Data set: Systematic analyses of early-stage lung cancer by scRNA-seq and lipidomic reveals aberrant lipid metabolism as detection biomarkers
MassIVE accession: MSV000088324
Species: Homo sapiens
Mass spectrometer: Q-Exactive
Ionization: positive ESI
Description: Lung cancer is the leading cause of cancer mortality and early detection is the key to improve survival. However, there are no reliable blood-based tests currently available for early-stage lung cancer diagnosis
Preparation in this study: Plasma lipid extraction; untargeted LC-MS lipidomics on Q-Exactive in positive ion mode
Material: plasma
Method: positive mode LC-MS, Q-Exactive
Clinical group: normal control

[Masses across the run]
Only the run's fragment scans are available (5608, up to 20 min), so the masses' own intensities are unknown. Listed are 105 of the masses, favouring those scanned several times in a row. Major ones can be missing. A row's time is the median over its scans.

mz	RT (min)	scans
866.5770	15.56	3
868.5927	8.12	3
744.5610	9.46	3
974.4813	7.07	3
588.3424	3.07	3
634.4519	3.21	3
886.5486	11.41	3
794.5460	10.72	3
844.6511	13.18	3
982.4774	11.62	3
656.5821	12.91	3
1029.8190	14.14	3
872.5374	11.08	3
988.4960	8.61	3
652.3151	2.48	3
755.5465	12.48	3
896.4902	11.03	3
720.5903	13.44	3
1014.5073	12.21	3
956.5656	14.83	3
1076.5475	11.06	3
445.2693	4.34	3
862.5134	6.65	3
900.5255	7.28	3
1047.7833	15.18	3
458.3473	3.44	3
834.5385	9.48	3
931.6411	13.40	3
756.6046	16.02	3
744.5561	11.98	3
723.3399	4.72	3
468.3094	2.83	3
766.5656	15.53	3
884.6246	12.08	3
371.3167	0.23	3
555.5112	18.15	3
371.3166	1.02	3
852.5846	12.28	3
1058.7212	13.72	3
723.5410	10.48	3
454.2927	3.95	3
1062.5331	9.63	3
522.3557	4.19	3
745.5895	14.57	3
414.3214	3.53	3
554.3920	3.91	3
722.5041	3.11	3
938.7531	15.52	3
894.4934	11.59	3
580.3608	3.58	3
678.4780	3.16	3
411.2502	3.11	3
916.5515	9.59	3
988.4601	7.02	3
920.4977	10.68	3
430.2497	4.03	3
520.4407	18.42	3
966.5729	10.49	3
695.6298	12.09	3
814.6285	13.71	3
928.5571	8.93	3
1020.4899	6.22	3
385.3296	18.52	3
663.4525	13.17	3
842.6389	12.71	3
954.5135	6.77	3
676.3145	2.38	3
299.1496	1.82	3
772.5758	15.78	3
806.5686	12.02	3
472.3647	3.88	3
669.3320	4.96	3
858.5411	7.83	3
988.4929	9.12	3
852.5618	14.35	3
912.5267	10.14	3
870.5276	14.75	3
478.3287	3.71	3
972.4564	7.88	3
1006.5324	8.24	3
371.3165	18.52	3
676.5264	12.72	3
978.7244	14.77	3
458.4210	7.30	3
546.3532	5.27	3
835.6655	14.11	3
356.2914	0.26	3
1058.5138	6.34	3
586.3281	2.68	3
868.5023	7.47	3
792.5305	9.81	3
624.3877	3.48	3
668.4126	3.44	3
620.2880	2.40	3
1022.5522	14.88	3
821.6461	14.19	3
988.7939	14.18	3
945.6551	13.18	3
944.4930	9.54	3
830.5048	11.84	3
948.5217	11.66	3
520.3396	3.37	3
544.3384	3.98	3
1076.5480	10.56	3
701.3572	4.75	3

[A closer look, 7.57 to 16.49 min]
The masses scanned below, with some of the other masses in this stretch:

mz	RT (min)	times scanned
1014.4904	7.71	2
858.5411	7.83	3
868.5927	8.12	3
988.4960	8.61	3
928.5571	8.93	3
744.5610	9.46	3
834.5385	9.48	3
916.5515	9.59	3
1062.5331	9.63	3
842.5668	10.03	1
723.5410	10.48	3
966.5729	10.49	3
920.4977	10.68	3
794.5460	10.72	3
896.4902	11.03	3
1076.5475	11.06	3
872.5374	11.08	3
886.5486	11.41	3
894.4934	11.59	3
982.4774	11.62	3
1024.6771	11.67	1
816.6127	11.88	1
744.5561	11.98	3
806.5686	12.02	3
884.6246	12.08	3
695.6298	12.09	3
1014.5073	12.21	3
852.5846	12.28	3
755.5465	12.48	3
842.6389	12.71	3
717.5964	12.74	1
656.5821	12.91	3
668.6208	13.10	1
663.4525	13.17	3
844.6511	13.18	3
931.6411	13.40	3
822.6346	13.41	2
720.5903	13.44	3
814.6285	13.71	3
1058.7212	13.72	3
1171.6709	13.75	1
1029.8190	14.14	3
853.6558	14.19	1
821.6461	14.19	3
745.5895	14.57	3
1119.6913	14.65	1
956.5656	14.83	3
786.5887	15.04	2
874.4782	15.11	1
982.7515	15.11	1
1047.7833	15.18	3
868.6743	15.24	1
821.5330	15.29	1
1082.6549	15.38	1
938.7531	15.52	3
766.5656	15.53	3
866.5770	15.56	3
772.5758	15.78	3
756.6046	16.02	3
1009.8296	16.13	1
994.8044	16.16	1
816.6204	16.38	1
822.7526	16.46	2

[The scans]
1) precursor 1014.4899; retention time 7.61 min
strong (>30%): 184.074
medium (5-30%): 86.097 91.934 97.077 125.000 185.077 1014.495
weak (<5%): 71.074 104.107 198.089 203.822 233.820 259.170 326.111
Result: Fragments with one fitting formula: 97.077 C5H9N2+, 86.097 C5H12N+.

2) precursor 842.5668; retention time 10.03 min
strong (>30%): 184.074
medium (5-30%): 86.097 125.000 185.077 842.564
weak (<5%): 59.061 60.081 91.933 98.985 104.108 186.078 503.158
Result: The ion is best explained as C49H81NO8P+.
Fragment ions:
842.564: C49H81NO8P+ precursor
125.000: C2H6O4P+
86.097: C5H12N+

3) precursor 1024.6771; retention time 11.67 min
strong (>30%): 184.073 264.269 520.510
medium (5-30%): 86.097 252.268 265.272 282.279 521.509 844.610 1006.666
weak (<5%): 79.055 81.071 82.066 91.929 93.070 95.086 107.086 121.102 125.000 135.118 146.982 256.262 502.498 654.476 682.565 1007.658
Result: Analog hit: Hex2Cer 34:1;O2 | [M+H]+ | delta +162.0528 | +C6H10O5. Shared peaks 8, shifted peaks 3. Formula C52H97NO18, [M+H]+. The formula is firmer than the structure.
Fragment ions:
1006.666: C52H96NO17+ loss of H2O
682.565: C40H76NO7+
502.498: C34H64NO+
282.279: C18H36NO+
264.269: C18H34N+
252.268: C17H34N+

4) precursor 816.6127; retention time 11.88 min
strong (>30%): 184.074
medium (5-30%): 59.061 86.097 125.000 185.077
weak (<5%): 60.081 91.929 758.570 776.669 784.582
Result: Ion formula probably C45H87NO9P+.
Fragment ions:
125.000: C2H6O4P+
86.097: C5H12N+
60.081: C3H10N+

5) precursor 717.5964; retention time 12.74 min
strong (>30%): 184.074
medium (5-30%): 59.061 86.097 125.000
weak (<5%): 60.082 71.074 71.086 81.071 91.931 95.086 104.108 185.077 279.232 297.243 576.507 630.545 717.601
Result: [M+H]+ of C40H81N2O6P. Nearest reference: SM 35:1;O2; the fit is partial. Sum composition; the individual chains are not resolved. Class: sphingomyelin.
Fragment ions:
717.601: C40H82N2O6P+ precursor
125.000: C2H6O4P+
104.108: C5H14NO+

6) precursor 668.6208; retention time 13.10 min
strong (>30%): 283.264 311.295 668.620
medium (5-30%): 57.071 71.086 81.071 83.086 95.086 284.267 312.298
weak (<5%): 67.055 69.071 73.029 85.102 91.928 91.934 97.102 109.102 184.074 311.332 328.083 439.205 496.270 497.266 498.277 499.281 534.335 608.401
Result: Ion formula probably C41H82NO5+.
Fragment ions:
668.620: C41H82NO5+ precursor
311.295: C20H39O2+
283.264: C18H35O2+
95.086: C7H11+
83.086: C6H11+
81.071: C6H9+
71.086: C5H11+
67.055: C5H7+
57.071: C4H9+

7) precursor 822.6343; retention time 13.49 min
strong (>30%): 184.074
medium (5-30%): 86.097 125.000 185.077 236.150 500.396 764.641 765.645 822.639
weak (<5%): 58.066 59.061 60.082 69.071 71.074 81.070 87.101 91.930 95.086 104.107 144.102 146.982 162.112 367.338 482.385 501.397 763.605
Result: Lipid: PC O-40:5 (C48H88NO7P, [M+H]+).
Fragment ions:
822.639: C48H89NO7P+ precursor
125.000: C2H6O4P+
86.097: C5H12N+
60.082: C3H10N+

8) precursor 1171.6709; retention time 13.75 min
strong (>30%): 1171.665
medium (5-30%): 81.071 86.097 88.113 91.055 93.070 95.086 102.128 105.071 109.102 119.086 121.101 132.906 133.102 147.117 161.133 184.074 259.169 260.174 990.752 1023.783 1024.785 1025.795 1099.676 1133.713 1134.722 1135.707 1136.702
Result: Fragments with one fitting formula: 161.133 C12H17+, 133.102 C10H13+, 121.101 C9H13+, 119.086 C9H11+, 109.102 C8H13+, 105.071 C8H9+, 102.128 C6H16N+, 95.086 C7H11+, 93.070 C7H9+, 91.055 C7H7+, 88.113 C5H14N+, 86.097 C5H12N+, 81.071 C6H9+.

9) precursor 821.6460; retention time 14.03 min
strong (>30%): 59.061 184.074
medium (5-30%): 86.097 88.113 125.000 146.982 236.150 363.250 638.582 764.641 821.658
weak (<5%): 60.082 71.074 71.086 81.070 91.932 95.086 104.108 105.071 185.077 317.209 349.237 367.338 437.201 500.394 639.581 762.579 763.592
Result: Ion C46H91N2NaO6P+, likely [M+Na]+ of C46H91N2O6P; structure open.
Fragment ions:
821.658: C46H91N2NaO6P+ precursor
764.641: C46H87NO5P+
762.579: C43H82NNaO6P+ loss of C3H9N
95.086: C7H11+
88.113: C5H14N+
86.097: C5H12N+
59.061: C2H7N2+

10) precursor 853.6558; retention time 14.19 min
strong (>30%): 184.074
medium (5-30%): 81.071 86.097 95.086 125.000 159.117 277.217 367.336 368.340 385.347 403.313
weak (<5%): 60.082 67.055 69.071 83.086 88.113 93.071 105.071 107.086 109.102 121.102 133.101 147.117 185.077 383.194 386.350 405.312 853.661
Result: Fragments with one fitting formula: 95.086 C7H11+, 86.097 C5H12N+, 81.071 C6H9+.

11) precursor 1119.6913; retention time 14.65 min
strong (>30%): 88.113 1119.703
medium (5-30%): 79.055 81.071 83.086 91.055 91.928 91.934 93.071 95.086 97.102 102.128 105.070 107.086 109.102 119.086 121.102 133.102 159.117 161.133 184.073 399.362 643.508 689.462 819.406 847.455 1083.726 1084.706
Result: Fragments with one fitting formula: 159.117 C12H15+, 133.102 C10H13+, 121.102 C9H13+, 119.086 C9H11+, 109.102 C8H13+, 107.086 C8H11+, 105.070 C8H9+, 102.128 C6H16N+, 97.102 C7H13+, 95.086 C7H11+, 93.071 C7H9+, 91.055 C7H7+, 88.113 C5H14N+, 83.086 C6H11+, 81.071 C6H9+, 79.055 C6H7+.

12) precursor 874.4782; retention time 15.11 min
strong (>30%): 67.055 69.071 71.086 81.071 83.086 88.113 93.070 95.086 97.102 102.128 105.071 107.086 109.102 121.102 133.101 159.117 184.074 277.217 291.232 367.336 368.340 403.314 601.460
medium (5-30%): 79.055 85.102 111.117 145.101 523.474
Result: Fragments with one fitting formula: 159.117 C12H15+, 121.102 C9H13+, 111.117 C8H15+, 109.102 C8H13+, 107.086 C8H11+, 105.071 C8H9+, 102.128 C6H16N+, 97.102 C7H13+, 95.086 C7H11+, 93.070 C7H9+, 88.113 C5H14N+, 85.102 C6H13+, 83.086 C6H11+, 81.071 C6H9+, 79.055 C6H7+, 71.086 C5H11+, 69.071 C5H9+, 67.055 C5H7+.

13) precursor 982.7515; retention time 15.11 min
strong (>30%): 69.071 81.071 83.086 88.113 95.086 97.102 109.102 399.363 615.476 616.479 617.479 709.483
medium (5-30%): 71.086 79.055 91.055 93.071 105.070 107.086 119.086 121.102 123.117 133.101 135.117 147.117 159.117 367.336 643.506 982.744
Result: Fragments with one fitting formula: 135.117 C10H15+, 133.101 C10H13+, 123.117 C9H15+, 121.102 C9H13+, 119.086 C9H11+, 109.102 C8H13+, 107.086 C8H11+, 105.070 C8H9+, 97.102 C7H13+, 95.086 C7H11+, 93.071 C7H9+, 91.055 C7H7+, 88.113 C5H14N+, 83.086 C6H11+, 81.071 C6H9+, 79.055 C6H7+, 71.086 C5H11+, 69.071 C5H9+.

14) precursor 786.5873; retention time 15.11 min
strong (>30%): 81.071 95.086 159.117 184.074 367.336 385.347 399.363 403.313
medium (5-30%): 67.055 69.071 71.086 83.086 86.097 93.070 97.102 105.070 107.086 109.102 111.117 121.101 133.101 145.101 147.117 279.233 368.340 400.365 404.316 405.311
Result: Fragments with one fitting formula: 147.117 C11H15+, 121.101 C9H13+, 111.117 C8H15+, 109.102 C8H13+, 107.086 C8H11+, 105.070 C8H9+, 97.102 C7H13+, 95.086 C7H11+, 93.070 C7H9+, 86.097 C5H12N+, 83.086 C6H11+, 81.071 C6H9+, 71.086 C5H11+, 69.071 C5H9+, 67.055 C5H7+.

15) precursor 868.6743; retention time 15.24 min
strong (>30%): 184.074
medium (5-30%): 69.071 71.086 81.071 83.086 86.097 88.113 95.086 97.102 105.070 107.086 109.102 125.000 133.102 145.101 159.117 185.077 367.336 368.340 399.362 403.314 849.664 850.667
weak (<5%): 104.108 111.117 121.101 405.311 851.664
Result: PC 42:3, C50H94NO8P, [M+H]+; phosphatidylcholine by its class-specific fragments.
Fragment ions:
850.667: C50H93NO7P+ loss of H2O
399.362: C28H47O+
367.336: C27H43+
159.117: C12H15+
145.101: C11H13+
133.102: C10H13+
125.000: C2H6O4P+
121.101: C9H13+
111.117: C8H15+
109.102: C8H13+
107.086: C8H11+
105.070: C8H9+
104.108: C5H14NO+
97.102: C7H13+
95.086: C7H11+
88.113: C5H14N+
86.097: C5H12N+
83.086: C6H11+
81.071: C6H9+
71.086: C5H11+
69.071: C5H9+

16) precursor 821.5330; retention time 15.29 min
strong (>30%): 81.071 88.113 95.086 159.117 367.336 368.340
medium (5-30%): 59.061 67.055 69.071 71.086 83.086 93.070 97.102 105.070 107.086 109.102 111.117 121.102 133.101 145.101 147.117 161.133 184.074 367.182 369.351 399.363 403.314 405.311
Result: Fragments with one fitting formula: 147.117 C11H15+, 133.101 C10H13+, 121.102 C9H13+, 111.117 C8H15+, 109.102 C8H13+, 107.086 C8H11+, 105.070 C8H9+, 97.102 C7H13+, 95.086 C7H11+, 93.070 C7H9+, 88.113 C5H14N+, 83.086 C6H11+, 81.071 C6H9+, 71.086 C5H11+, 69.071 C5H9+, 67.055 C5H7+, 59.061 C2H7N2+.

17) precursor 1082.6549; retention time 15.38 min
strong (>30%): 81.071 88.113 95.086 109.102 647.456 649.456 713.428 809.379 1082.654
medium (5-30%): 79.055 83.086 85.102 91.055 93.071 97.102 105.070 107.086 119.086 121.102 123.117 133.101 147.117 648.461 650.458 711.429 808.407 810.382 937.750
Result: Fragments with one fitting formula: 147.117 C11H15+, 133.101 C10H13+, 123.117 C9H15+, 121.102 C9H13+, 119.086 C9H11+, 109.102 C8H13+, 107.086 C8H11+, 105.070 C8H9+, 97.102 C7H13+, 95.086 C7H11+, 93.071 C7H9+, 91.055 C7H7+, 88.113 C5H14N+, 85.102 C6H13+, 83.086 C6H11+, 81.071 C6H9+, 79.055 C6H7+.

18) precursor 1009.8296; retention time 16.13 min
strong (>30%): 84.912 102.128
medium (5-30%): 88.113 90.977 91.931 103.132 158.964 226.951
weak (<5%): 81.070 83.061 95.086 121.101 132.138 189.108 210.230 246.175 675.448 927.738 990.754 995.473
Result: Fragments with one fitting formula: 102.128 C6H16N+, 88.113 C5H14N+.

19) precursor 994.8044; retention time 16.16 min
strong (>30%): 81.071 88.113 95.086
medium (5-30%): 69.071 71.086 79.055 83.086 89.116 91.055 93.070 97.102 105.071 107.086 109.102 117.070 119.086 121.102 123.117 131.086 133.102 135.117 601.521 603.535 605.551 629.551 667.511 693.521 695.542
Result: Ion formula probably C60H109NNaO8+. Another ion of the same compound would help confirm this.
Fragment ions:
695.542: C39H76NaO8+
667.511: C37H72NaO8+
135.117: C10H15+
133.102: C10H13+
131.086: C10H11+
123.117: C9H15+
121.102: C9H13+
119.086: C9H11+
117.070: C9H9+
109.102: C8H13+
107.086: C8H11+
105.071: C8H9+
97.102: C7H13+
95.086: C7H11+
93.070: C7H9+
91.055: C7H7+
88.113: C5H14N+
83.086: C6H11+
81.071: C6H9+
79.055: C6H7+
71.086: C5H11+
69.071: C5H9+

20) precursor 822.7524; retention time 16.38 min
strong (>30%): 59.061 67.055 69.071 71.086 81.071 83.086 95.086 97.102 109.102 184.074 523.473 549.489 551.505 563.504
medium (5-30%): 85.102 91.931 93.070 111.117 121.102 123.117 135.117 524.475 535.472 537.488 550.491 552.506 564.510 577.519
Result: The ion is best explained as C51H100NO6+.
Fragment ions:
577.519: C37H69O4+
563.504: C36H67O4+
551.505: C35H67O4+
549.489: C35H65O4+
537.488: C34H65O4+
535.472: C34H63O4+
523.473: C33H63O4+
135.117: C10H15+
123.117: C9H15+
121.102: C9H13+
111.117: C8H15+
109.102: C8H13+
97.102: C7H13+
95.086: C7H11+
93.070: C7H9+
85.102: C6H13+
83.086: C6H11+
81.071: C6H9+
71.086: C5H11+
69.071: C5H9+
67.055: C5H7+

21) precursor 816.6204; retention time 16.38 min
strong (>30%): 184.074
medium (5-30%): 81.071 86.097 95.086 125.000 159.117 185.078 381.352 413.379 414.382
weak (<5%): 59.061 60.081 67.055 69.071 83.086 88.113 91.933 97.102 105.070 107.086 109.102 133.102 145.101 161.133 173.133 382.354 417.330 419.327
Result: Fragments with one fitting formula: 159.117 C12H15+, 95.086 C7H11+, 86.097 C5H12N+, 81.071 C6H9+.

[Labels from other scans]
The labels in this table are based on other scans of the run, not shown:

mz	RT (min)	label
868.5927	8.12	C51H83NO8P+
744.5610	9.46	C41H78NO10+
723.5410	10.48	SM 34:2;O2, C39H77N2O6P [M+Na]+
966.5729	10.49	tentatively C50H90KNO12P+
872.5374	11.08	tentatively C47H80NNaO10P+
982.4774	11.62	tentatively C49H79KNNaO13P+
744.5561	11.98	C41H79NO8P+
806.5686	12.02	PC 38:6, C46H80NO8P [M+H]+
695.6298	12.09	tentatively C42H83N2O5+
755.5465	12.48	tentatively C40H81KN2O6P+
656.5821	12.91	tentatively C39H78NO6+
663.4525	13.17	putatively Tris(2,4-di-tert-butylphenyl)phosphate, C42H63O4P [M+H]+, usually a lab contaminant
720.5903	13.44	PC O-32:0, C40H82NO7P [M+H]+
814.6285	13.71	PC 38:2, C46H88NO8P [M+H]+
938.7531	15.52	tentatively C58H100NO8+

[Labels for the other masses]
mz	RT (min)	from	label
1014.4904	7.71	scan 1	unknown
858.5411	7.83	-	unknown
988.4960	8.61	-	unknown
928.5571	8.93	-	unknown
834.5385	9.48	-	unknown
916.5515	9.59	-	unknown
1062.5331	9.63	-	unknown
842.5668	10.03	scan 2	C49H81NO8P+
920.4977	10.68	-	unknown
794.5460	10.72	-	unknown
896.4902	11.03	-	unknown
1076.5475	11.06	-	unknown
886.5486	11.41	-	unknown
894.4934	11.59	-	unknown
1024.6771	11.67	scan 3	probably C52H97NO18 [M+H]+
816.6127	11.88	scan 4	tentatively C45H87NO9P+
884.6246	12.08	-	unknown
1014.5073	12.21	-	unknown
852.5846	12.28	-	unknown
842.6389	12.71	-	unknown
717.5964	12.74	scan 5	tentatively SM 35:1;O2 or an isomer, C40H81N2O6P [M+H]+
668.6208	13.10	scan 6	tentatively C41H82NO5+
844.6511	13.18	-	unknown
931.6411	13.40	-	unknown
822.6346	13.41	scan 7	PC O-40:5, C48H88NO7P [M+H]+
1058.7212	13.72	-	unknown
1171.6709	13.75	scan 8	unknown
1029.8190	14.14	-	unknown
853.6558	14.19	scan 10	unknown
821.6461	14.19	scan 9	probably C46H91N2O6P [M+Na]+
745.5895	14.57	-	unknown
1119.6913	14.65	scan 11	unknown
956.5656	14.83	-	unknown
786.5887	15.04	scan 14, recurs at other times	unknown (perhaps background, or a peak's tail)
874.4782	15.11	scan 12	unknown
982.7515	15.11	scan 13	unknown
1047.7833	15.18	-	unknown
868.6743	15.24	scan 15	PC 42:3, C50H94NO8P [M+H]+
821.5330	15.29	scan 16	unknown
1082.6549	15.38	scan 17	unknown
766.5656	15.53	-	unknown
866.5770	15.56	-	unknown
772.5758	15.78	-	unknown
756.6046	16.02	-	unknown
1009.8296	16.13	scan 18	unknown
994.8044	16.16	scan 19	tentatively C60H109NNaO8+
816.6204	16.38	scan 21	unknown
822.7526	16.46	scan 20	C51H100NO6+